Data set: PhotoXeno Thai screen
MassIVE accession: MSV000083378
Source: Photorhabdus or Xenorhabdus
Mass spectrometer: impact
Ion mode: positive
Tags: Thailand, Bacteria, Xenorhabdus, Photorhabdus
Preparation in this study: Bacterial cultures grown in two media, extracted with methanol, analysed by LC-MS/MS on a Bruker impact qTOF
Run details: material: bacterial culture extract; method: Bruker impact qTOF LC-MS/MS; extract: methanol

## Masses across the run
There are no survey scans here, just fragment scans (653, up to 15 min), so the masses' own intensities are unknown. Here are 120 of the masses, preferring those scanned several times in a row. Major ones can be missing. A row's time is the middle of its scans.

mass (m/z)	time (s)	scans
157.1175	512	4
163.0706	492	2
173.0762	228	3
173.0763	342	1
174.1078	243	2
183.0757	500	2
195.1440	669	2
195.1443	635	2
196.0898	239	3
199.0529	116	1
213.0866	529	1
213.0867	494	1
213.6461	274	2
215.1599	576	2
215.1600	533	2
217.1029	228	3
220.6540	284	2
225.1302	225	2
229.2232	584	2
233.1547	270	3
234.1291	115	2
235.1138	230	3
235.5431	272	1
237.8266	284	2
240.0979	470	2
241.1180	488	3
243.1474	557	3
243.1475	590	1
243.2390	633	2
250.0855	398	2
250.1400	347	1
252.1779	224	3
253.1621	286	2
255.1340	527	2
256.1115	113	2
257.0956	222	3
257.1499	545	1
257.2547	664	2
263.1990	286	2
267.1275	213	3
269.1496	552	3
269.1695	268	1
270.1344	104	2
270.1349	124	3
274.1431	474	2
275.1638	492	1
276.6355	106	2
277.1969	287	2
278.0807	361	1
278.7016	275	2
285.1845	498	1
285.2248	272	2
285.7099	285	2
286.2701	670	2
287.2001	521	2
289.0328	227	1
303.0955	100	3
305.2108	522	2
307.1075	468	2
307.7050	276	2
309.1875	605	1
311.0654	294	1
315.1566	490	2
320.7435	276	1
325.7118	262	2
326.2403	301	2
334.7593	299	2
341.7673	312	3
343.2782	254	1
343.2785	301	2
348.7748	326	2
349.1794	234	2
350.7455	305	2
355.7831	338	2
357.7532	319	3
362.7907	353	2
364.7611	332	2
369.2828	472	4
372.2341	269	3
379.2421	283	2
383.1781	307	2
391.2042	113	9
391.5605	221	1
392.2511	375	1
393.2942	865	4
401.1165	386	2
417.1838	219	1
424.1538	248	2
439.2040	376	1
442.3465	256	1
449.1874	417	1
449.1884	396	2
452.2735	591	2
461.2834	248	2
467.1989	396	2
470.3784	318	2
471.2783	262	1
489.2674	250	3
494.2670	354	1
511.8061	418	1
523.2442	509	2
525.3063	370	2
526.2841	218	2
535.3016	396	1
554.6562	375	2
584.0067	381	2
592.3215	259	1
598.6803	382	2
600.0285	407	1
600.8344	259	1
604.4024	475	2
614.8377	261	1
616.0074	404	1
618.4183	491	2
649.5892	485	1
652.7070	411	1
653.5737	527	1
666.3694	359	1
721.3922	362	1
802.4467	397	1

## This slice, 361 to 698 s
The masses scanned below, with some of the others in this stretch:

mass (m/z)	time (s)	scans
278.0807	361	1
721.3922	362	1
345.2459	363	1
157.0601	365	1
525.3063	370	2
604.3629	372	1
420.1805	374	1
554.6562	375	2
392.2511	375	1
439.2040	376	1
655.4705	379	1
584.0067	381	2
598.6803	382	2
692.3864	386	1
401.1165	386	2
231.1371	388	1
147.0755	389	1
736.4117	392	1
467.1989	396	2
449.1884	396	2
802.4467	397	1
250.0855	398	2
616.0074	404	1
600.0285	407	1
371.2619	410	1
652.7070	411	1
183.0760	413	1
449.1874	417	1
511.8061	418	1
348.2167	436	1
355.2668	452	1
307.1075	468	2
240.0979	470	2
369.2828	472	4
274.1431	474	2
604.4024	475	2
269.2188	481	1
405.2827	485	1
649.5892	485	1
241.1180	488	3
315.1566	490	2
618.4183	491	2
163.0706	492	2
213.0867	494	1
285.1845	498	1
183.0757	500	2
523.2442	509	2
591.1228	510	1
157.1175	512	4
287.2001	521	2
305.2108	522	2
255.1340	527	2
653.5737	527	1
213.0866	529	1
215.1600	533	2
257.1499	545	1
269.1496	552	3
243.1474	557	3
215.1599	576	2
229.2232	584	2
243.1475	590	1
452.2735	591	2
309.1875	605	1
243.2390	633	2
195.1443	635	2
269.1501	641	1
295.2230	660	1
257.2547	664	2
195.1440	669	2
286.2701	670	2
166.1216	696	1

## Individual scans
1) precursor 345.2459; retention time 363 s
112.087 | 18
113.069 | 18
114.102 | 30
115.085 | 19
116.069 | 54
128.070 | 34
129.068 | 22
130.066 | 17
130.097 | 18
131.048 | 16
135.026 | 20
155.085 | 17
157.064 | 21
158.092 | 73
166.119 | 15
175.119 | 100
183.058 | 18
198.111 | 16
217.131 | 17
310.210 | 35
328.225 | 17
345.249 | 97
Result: C16H33N4O4+; most likely C16H32N4O4 as [M+H]+. No structure assigned. Confidence 0.97. Likely class: Carboxylic acids and derivatives.
Assigned peaks: 112.087 C5H10N3+; 113.069 C5H9N2O+; 114.102 C5H12N3+; 115.085 C5H11N2O+; 116.069 C5H10NO2+; 128.070 C6H10NO2+; 129.068 C10H9+; 130.066 C9H8N+; 130.097 C5H12N3O+; 131.048 C9H7O+; 155.085 C12H11+; 157.064 C11H9O+; 158.092 C6H12N3O2+; 166.119 C5H16N3O3+; 175.119 C6H15N4O2+; 198.111 C10H16NO3+; 217.131 C13H17N2O+; 310.210 C16H28N3O3+ loss of H2O + NH3; 345.249 C16H33N4O4+ (precursor)
Candidates for C16H32N4O4 [M+H]+, with the chance of each: CCCCCCCC(O)CC(=O)NC(CCCNC(=N)N)C(=O)O (in silico) 0.21; something else 0.79

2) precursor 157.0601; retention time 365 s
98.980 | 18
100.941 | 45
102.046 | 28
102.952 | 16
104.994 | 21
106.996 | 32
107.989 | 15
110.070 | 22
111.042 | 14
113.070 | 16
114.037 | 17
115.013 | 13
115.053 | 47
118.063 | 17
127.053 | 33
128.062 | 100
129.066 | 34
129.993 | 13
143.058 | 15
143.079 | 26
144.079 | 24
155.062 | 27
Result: Mass differences fit C3H6 to 115.013, CO2 to 113.070.

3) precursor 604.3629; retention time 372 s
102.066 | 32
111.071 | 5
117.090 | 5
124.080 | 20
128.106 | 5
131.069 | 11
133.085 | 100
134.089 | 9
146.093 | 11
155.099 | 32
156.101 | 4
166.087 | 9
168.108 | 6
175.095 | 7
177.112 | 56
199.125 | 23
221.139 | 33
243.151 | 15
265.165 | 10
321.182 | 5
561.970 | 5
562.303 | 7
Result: Ion formula probably C30H54NO11+. This scan alone may not settle the call. Confidence 0.81.
Assigned peaks: 117.090 C6H13O2+; 128.106 C7H14NO+; 131.069 C6H11O3+; 175.095 C8H15O4+; 221.139 C10H21O5+; 265.165 C12H25O6+; 321.182 C22H25O2+

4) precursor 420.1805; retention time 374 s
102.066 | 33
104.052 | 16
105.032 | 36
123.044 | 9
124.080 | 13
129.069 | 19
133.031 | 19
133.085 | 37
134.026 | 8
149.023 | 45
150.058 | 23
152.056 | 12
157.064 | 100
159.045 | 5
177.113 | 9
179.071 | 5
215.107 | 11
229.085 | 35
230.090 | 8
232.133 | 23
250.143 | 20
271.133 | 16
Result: Formula candidates: C22H30NO5S+, score 0.32.

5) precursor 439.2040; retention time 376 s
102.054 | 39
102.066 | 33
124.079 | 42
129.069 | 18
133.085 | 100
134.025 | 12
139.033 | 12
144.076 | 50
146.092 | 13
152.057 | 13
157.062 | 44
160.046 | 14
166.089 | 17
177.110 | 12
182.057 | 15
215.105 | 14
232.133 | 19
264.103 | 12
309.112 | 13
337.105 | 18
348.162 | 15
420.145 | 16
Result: C21H31N2O8+; most likely C21H30N2O8 as [M+H]+. No structure assigned. This scan alone may not settle the call. Confidence 0.81.
Assigned peaks: 102.054 C4H8NO2+; 129.069 C10H9+; 139.033 C2H7N2O5+; 157.062 C11H9O+; 182.057 C12H8NO+; 215.105 C14H15O2+; 232.133 C14H18NO2+; 309.112 C19H17O4+; 348.162 C15H26NO8+ loss of C6H5N
Candidates for C21H30N2O8 [M+H]+, with the chance of each: COc1cccc2c1C(=O)OC(C(CC(C)C)NC(=O)C(O)C(O)C(N)CC(=O)O)C2 0.18; something else 0.82

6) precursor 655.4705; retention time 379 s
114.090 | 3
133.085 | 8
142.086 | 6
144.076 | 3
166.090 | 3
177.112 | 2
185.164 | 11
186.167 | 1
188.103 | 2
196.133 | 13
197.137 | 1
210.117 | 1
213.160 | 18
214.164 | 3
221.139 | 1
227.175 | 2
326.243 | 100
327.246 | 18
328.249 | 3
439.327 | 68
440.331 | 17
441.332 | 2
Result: C33H63N6O7+; most likely C33H62N6O7 as [M+H]+. No structure assigned. Confidence 0.96.
Assigned peaks: 142.086 C7H12NO2+; 185.164 C10H21N2O+; 196.133 C11H18NO2+; 213.160 C11H21N2O2+; 439.327 C23H43N4O4+

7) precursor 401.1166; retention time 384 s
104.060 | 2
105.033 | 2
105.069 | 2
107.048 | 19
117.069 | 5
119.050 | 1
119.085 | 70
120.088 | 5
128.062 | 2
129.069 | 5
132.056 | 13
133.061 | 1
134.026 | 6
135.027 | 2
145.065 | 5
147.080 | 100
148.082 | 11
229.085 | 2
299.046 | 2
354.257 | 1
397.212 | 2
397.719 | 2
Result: Formula candidates: C16H21N2O10+, score 0.28.

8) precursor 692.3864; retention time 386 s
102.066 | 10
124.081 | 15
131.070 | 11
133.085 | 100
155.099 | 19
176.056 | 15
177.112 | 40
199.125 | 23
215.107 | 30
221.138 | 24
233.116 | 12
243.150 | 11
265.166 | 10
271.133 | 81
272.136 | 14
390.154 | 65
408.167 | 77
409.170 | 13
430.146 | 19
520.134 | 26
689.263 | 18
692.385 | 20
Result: Ion formula probably C33H58NO14+. This scan alone may not settle the call. Confidence 0.72.
Assigned peaks: 131.070 C6H11O3+; 176.056 C6H10NO5+; 215.107 C14H15O2+; 221.138 C10H21O5+; 233.116 C14H17O3+; 271.133 C17H19O3+; 390.154 C13H28NO12+; 408.167 C13H30NO13+; 692.385 C33H58NO14+ (precursor)

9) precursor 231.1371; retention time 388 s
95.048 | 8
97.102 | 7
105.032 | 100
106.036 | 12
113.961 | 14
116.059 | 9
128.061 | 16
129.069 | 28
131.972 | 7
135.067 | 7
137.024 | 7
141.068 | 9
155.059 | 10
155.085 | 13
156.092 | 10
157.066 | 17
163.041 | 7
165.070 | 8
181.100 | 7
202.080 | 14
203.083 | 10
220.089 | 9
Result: The ion is C15H19O2+. Confidence 0.92.
Assigned peaks: 95.048 C6H7O+; 97.102 C7H13+; 105.032 C7H5O+; 129.069 C10H9+; 141.068 C11H9+ loss of C4H10O2; 155.085 C12H11+ loss of C3H8O2; 165.070 C13H9+; 181.100 C14H13+

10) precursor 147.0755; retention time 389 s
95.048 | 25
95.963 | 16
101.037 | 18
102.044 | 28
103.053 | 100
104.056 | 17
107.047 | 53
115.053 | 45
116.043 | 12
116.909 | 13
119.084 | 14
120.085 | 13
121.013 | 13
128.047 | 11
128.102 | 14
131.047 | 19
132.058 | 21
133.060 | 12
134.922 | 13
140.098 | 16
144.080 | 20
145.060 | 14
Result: Ion formula probably C5H11N2O3+. This scan alone may not settle the call. Much of the strong signal is not assigned to this ion.

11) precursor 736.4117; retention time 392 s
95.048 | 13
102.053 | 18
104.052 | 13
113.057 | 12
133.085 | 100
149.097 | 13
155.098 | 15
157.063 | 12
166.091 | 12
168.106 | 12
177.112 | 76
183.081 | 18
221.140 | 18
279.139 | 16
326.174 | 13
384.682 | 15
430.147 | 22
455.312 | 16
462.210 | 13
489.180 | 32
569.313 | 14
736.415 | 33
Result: By mass alone: 102.053 C4H8NO2+.

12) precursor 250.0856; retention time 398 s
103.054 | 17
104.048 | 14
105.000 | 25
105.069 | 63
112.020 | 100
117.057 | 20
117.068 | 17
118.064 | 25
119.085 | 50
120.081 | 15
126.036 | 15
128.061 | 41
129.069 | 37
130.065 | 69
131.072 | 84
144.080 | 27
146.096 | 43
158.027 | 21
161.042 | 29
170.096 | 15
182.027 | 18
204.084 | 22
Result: C13H16NO2S+; most likely C13H15NO2S as [M+H]+. No structure assigned. This scan alone may not settle the call. Confidence 0.70.
Assigned peaks: 103.054 C8H7+; 104.048 C7H6N+; 105.000 C3H5O2S+; 105.069 C8H9+; 112.020 C5H6NS+; 117.068 C9H9+; 118.064 C8H8N+; 119.085 C9H11+; 120.081 C8H10N+; 126.036 C6H8NS+; 129.069 C10H9+; 130.065 C9H8N+; 144.080 C10H10N+; 146.096 C10H12N+; 158.027 C6H8NO2S+ loss of C7H8; 161.042 C10H9S+ loss of C3H7NO2; 170.096 C12H12N+ loss of CH4O2S; 182.027 C8H8NO2S+ loss of C5H8; 204.084 C12H14NS+ loss of CH2O2

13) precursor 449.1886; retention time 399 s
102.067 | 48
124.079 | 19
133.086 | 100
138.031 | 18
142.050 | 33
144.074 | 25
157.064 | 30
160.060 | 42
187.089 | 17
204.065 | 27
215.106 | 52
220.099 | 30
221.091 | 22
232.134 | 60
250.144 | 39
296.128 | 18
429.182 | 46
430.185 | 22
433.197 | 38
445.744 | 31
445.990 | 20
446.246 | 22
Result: Tentatively CC(=O)NC1CC(=O)OC1C(O)C(=O)NC(CC(C)C)C1Cc2cccc(O)c2C(=O)O1 or a related isomer (C22H28N2O8, [M+H]+). This scan alone may not settle the call. Confidence 0.51.
Assigned peaks: 142.050 C6H8NO3+; 157.064 C11H9O+; 160.060 C6H10NO4+; 204.065 C11H10NO3+; 215.106 C14H15O2+; 221.091 C11H13N2O3+; 232.134 C14H18NO2+; 296.128 C18H18NO3+
Candidates for C22H28N2O8 [M+H]+, with the chance of each: CC(=O)NC1CC(=O)OC1C(O)C(=O)NC(CC(C)C)C1Cc2cccc(O)c2C(=O)O1 0.34; something else 0.66

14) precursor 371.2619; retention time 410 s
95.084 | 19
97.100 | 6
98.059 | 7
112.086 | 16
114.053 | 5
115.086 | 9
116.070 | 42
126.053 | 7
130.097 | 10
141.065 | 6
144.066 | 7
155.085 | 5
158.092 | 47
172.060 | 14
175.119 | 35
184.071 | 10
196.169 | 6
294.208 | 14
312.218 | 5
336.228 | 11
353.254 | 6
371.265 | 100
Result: C18H35N4O4+; most likely C18H34N4O4 as [M+H]+. No structure assigned. Confidence 0.89.
Assigned peaks: 95.084 C7H11+; 97.100 C7H13+; 98.059 C5H8NO+; 112.086 C5H10N3+; 115.086 C5H11N2O+; 116.070 C5H10NO2+; 126.053 C6H8NO2+; 130.097 C5H12N3O+; 141.065 C6H9N2O2+; 144.066 C6H10NO3+; 155.085 C12H11+; 158.092 C6H12N3O2+; 172.060 C7H10NO4+; 175.119 C6H15N4O2+; 184.071 C7H10N3O3+; 196.169 C12H22NO+; 294.208 C17H28NO3+ loss of CH7N3O; 312.218 C17H30NO4+ loss of CH5N3; 336.228 C18H30N3O3+ loss of H2O + NH3; 353.254 C18H33N4O3+ loss of H2O; 371.265 C18H35N4O4+ (precursor)

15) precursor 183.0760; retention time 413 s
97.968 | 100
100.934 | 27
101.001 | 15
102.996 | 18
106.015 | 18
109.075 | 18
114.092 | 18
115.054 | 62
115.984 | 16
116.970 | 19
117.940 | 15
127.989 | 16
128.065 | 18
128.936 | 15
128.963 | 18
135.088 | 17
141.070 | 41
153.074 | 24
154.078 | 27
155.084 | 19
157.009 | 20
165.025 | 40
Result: Mass differences fit C2H2O3 to 109.075. By mass alone: 114.092 C6H12NO+.

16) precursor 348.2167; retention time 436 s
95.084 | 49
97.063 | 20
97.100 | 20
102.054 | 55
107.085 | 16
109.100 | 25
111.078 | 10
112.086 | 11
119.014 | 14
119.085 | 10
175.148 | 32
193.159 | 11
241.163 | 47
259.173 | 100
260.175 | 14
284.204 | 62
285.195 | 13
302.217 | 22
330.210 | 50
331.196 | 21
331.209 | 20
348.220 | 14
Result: C17H34NO4S+; most likely C17H33NO4S as [M+H]+. No structure assigned. Confidence 0.92.
Assigned peaks: 95.084 C7H11+; 97.063 C6H9O+; 97.100 C7H13+; 102.054 C4H8NO2+; 107.085 C8H11+; 109.100 C8H13+; 111.078 C7H11O+; 119.014 C4H7O2S+; 119.085 C9H11+; 175.148 C13H19+; 193.159 C13H21O+; 241.163 C14H25OS+; 259.173 C14H27O2S+ loss of C3H7NO2; 284.204 C16H30NOS+ loss of CH2O2 + H2O; 330.210 C17H32NO3S+ loss of H2O; 348.220 C17H34NO4S+ (precursor)
Candidates for C17H33NO4S [M+H]+, with the chance of each: NC(CCSCCCCCCCCCCCCC(=O)O)C(=O)O (in silico) 0.20; something else 0.80

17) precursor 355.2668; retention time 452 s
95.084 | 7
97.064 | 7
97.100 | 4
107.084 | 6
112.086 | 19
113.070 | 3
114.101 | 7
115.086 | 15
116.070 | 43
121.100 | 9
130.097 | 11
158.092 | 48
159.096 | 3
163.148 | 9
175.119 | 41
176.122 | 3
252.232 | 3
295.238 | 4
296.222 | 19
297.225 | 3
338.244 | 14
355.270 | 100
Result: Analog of FA 18:1 amide of arginine; mass difference -84.0939, -C6H12. Formula C18H34N4O3, [M+H]+. Most simply C6H12 fewer (shorter chain), position undetermined.
Assigned peaks: 95.084 C7H11+; 97.100 C7H13+; 107.084 C8H11+; 112.086 C5H10N3+; 113.070 C5H9N2O+; 114.101 C5H12N3+; 115.086 C5H11N2O+; 116.070 C5H10NO2+; 121.100 C9H13+; 130.097 C5H12N3O+; 158.092 C6H12N3O2+; 163.148 C12H19+; 175.119 C6H15N4O2+; 252.232 C16H30NO+; 295.238 C17H31N2O2+ loss of CH4N2O; 296.222 C17H30NO3+ loss of CH5N3; 338.244 C18H32N3O3+ loss of NH3; 355.270 C18H35N4O3+ (precursor)

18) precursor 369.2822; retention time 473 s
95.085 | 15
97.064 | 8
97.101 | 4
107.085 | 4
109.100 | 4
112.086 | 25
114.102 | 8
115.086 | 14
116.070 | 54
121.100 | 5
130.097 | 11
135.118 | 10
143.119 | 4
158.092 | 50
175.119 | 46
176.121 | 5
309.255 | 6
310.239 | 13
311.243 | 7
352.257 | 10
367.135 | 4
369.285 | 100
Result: Level 3: related to FA 17:1 amide of arginine, with -C4H8 (-56.0626 Da). Likely C19H36N4O3, observed as [M+H]+. Suggests C4H8 fewer (shorter chain). The link is tentative.
Assigned peaks: 95.085 C7H11+; 97.101 C7H13+; 107.085 C8H11+; 109.100 C8H13+; 112.086 C5H10N3+; 114.102 C5H12N3+; 115.086 C5H11N2O+; 116.070 C5H10NO2+; 121.100 C9H13+; 130.097 C5H12N3O+; 135.118 C10H15+; 158.092 C6H12N3O2+; 175.119 C6H15N4O2+; 309.255 C18H33N2O2+ loss of CH4N2O; 310.239 C18H32NO3+ loss of CH5N3; 311.243 C16H31N4O2+ loss of C3H6O; 352.257 C19H34N3O3+ loss of NH3; 369.285 C19H37N4O3+ (precursor)

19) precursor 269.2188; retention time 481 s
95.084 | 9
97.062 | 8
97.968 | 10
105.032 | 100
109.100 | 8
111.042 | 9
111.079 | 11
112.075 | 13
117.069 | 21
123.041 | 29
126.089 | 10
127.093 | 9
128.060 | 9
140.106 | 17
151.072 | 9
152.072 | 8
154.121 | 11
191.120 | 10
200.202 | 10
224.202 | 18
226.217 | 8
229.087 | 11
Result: Formula candidates: C15H29N2O2+, score 0.45.

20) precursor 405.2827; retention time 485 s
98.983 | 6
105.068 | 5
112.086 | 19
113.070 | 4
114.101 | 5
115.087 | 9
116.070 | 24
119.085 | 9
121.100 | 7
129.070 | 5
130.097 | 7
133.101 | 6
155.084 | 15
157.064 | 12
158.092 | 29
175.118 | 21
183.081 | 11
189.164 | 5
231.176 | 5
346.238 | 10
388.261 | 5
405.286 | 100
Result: C22H37N4O3+; most likely C22H36N4O3 as [M+H]+. No structure assigned. Confidence 0.83.
Assigned peaks: 105.068 C8H9+; 112.086 C5H10N3+; 113.070 C5H9N2O+; 114.101 C5H12N3+; 115.087 C5H11N2O+; 116.070 C5H10NO2+; 119.085 C9H11+; 121.100 C9H13+; 129.070 C10H9+; 130.097 C5H12N3O+; 155.084 C12H11+; 157.064 C11H9O+; 158.092 C6H12N3O2+; 175.118 C6H15N4O2+; 183.081 C13H11O+; 189.164 C14H21+; 346.238 C21H32NO3+ loss of CH5N3; 388.261 C22H34N3O3+ loss of NH3; 405.286 C22H37N4O3+ (precursor)

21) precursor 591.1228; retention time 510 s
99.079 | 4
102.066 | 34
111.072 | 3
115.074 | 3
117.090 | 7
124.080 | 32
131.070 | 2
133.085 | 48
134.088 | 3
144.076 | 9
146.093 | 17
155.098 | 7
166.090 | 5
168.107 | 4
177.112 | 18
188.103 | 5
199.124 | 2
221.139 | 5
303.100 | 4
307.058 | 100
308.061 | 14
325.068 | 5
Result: The ion is C32H24NaO10+. Confidence 0.92.

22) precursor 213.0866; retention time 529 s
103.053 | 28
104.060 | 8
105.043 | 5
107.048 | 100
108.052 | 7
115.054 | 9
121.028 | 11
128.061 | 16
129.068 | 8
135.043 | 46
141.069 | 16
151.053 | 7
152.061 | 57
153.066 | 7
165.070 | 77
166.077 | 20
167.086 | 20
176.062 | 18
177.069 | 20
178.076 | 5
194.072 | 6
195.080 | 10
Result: The ion is C14H13O2+. Confidence 0.92.
Assigned peaks: 103.053 C8H7+; 107.048 C7H7O+; 115.054 C9H7+ loss of C5H6O2; 121.028 C7H5O2+ loss of C7H8; 129.068 C10H9+ loss of C4H4O2; 135.043 C8H7O2+ loss of C6H6; 141.069 C11H9+ loss of C3H4O2; 151.053 C12H7+ loss of C2H6O2; 165.070 C13H9+ loss of CH4O2; 167.086 C13H11+ loss of CH2O2; 177.069 C14H9+ loss of 2 H2O; 195.080 C14H11O+ loss of H2O

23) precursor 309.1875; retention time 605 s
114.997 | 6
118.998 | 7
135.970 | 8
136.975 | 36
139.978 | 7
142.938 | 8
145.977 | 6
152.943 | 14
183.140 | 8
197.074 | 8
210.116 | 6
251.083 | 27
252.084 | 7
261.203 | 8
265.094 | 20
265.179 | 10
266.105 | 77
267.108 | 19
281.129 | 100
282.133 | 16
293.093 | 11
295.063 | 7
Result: Unknown.

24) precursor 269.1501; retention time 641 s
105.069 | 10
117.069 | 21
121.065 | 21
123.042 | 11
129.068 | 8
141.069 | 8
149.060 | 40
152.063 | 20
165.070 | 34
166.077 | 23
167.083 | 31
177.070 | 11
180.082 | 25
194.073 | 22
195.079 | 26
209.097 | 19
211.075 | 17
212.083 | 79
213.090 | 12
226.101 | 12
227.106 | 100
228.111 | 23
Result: Formula C18H20O2 ([M+H]+), rings plus double bonds: 9. No structure assigned.
Assigned peaks: 105.069 C8H9+; 117.069 C9H9+; 121.065 C8H9O+; 123.042 C7H7O2+; 129.068 C10H9+; 141.069 C11H9+; 149.060 C9H9O2+; 165.070 C13H9+; 167.083 C13H11+; 195.079 C14H11O+ loss of C4H10O; 209.097 C15H13O+ loss of C3H8O; 211.075 C14H11O2+ loss of C4H10; 213.090 C14H13O2+ loss of C4H8; 227.106 C15H15O2+ loss of C3H6

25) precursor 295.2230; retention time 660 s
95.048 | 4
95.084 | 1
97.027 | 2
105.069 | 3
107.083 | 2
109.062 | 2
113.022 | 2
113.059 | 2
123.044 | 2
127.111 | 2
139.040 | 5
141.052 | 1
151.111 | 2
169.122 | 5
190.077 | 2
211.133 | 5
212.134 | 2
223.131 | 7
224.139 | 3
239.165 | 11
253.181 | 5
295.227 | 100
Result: Formula C18H30O3 ([M+H]+), rings plus double bonds: 4. No structure assigned.
Assigned peaks: 95.048 C6H7O+; 95.084 C7H11+; 97.027 C5H5O2+; 105.069 C8H9+; 107.083 C8H11+; 113.022 C5H5O3+; 113.059 C6H9O2+; 123.044 C7H7O2+; 127.111 C8H15O+; 141.052 C7H9O3+; 151.111 C10H15O+; 169.122 C10H17O2+; 211.133 C12H19O3+ loss of C6H12; 223.131 C13H19O3+ loss of C5H12; 239.165 C14H23O3+ loss of C4H8; 253.181 C15H25O3+ loss of C3H6; 295.227 C18H31O3+ (precursor)

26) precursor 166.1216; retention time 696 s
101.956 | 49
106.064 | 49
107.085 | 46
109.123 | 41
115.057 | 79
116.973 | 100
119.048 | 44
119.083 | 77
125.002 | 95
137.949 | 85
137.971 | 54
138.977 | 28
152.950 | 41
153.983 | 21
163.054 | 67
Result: Ion formula probably C10H16NO+. Much of the strong signal is not assigned to this ion.

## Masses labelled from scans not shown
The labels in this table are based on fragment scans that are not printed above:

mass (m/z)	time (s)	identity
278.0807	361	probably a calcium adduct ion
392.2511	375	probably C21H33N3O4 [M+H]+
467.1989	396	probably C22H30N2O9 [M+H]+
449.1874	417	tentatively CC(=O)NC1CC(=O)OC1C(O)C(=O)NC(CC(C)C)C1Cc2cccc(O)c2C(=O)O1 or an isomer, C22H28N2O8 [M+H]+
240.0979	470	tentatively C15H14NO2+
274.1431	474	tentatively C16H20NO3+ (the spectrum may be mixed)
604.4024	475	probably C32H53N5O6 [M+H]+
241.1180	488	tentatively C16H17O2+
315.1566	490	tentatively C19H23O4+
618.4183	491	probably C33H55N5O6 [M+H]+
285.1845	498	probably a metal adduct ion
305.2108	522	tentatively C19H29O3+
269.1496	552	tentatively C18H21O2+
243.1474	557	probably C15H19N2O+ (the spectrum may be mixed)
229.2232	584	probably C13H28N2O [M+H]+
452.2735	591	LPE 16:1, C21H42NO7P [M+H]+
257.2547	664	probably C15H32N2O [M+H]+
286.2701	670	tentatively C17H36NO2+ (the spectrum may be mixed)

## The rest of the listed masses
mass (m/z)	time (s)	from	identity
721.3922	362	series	probably an ethoxylated polymer, in a series 44.026 Da apart in neutral mass
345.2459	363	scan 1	probably C16H32N4O4 [M+H]+
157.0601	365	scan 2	not assigned
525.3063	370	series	probably an ethoxylated polymer, in a series 44.026 Da apart in neutral mass
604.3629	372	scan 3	tentatively C30H54NO11+
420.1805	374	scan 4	not assigned
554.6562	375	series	probably an ethoxylated polymer, in a series 44.026 Da apart in neutral mass
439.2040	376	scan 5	probably C21H30N2O8 [M+H]+
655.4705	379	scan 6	probably C33H62N6O7 [M+H]+
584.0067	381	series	probably an ethoxylated polymer, in a series 44.026 Da apart in neutral mass
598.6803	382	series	probably an ethoxylated polymer, in a series 44.026 Da apart in neutral mass
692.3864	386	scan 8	tentatively C33H58NO14+, in a PEG-type series, so probably a contaminant
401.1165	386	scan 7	not assigned
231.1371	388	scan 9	C15H19O2+
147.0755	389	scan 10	tentatively C5H11N2O3+ (the spectrum may be mixed)
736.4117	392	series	probably an ethoxylated polymer, in a series 44.026 Da apart in neutral mass
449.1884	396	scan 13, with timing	tentatively CC(=O)NC1CC(=O)OC1C(O)C(=O)NC(CC(C)C)C1Cc2cccc(O)c2C(=O)O1 or an isomer, C22H28N2O8 [M+H]+, though it may just be [M+H-H2O]+ of the molecule that gives 467.1989 (C22H30N2O9)
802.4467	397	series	probably an ethoxylated polymer, in a series 44.026 Da apart in neutral mass
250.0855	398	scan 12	probably C13H15NO2S [M+H]+
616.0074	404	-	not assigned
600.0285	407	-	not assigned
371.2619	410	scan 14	probably C18H34N4O4 [M+H]+
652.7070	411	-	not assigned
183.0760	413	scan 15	not assigned
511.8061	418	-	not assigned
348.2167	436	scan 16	probably C17H33NO4S [M+H]+
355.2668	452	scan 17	probably C18H34N4O3 [M+H]+
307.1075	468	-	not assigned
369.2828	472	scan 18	probably C19H36N4O3 [M+H]+
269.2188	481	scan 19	not assigned
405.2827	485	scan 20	probably C22H36N4O3 [M+H]+
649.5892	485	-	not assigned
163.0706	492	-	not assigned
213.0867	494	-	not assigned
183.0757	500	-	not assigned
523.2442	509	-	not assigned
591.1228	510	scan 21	C32H24NaO10+
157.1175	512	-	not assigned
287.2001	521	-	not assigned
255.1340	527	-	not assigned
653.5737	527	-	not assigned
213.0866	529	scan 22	C14H13O2+
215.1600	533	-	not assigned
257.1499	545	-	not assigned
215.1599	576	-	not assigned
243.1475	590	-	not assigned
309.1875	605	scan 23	not assigned
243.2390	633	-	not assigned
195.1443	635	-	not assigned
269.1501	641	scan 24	probably C18H20O2 [M+H]+
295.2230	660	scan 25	probably C18H30O3 [M+H]+
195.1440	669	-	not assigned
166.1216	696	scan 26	tentatively C10H16NO+ (the spectrum may be mixed)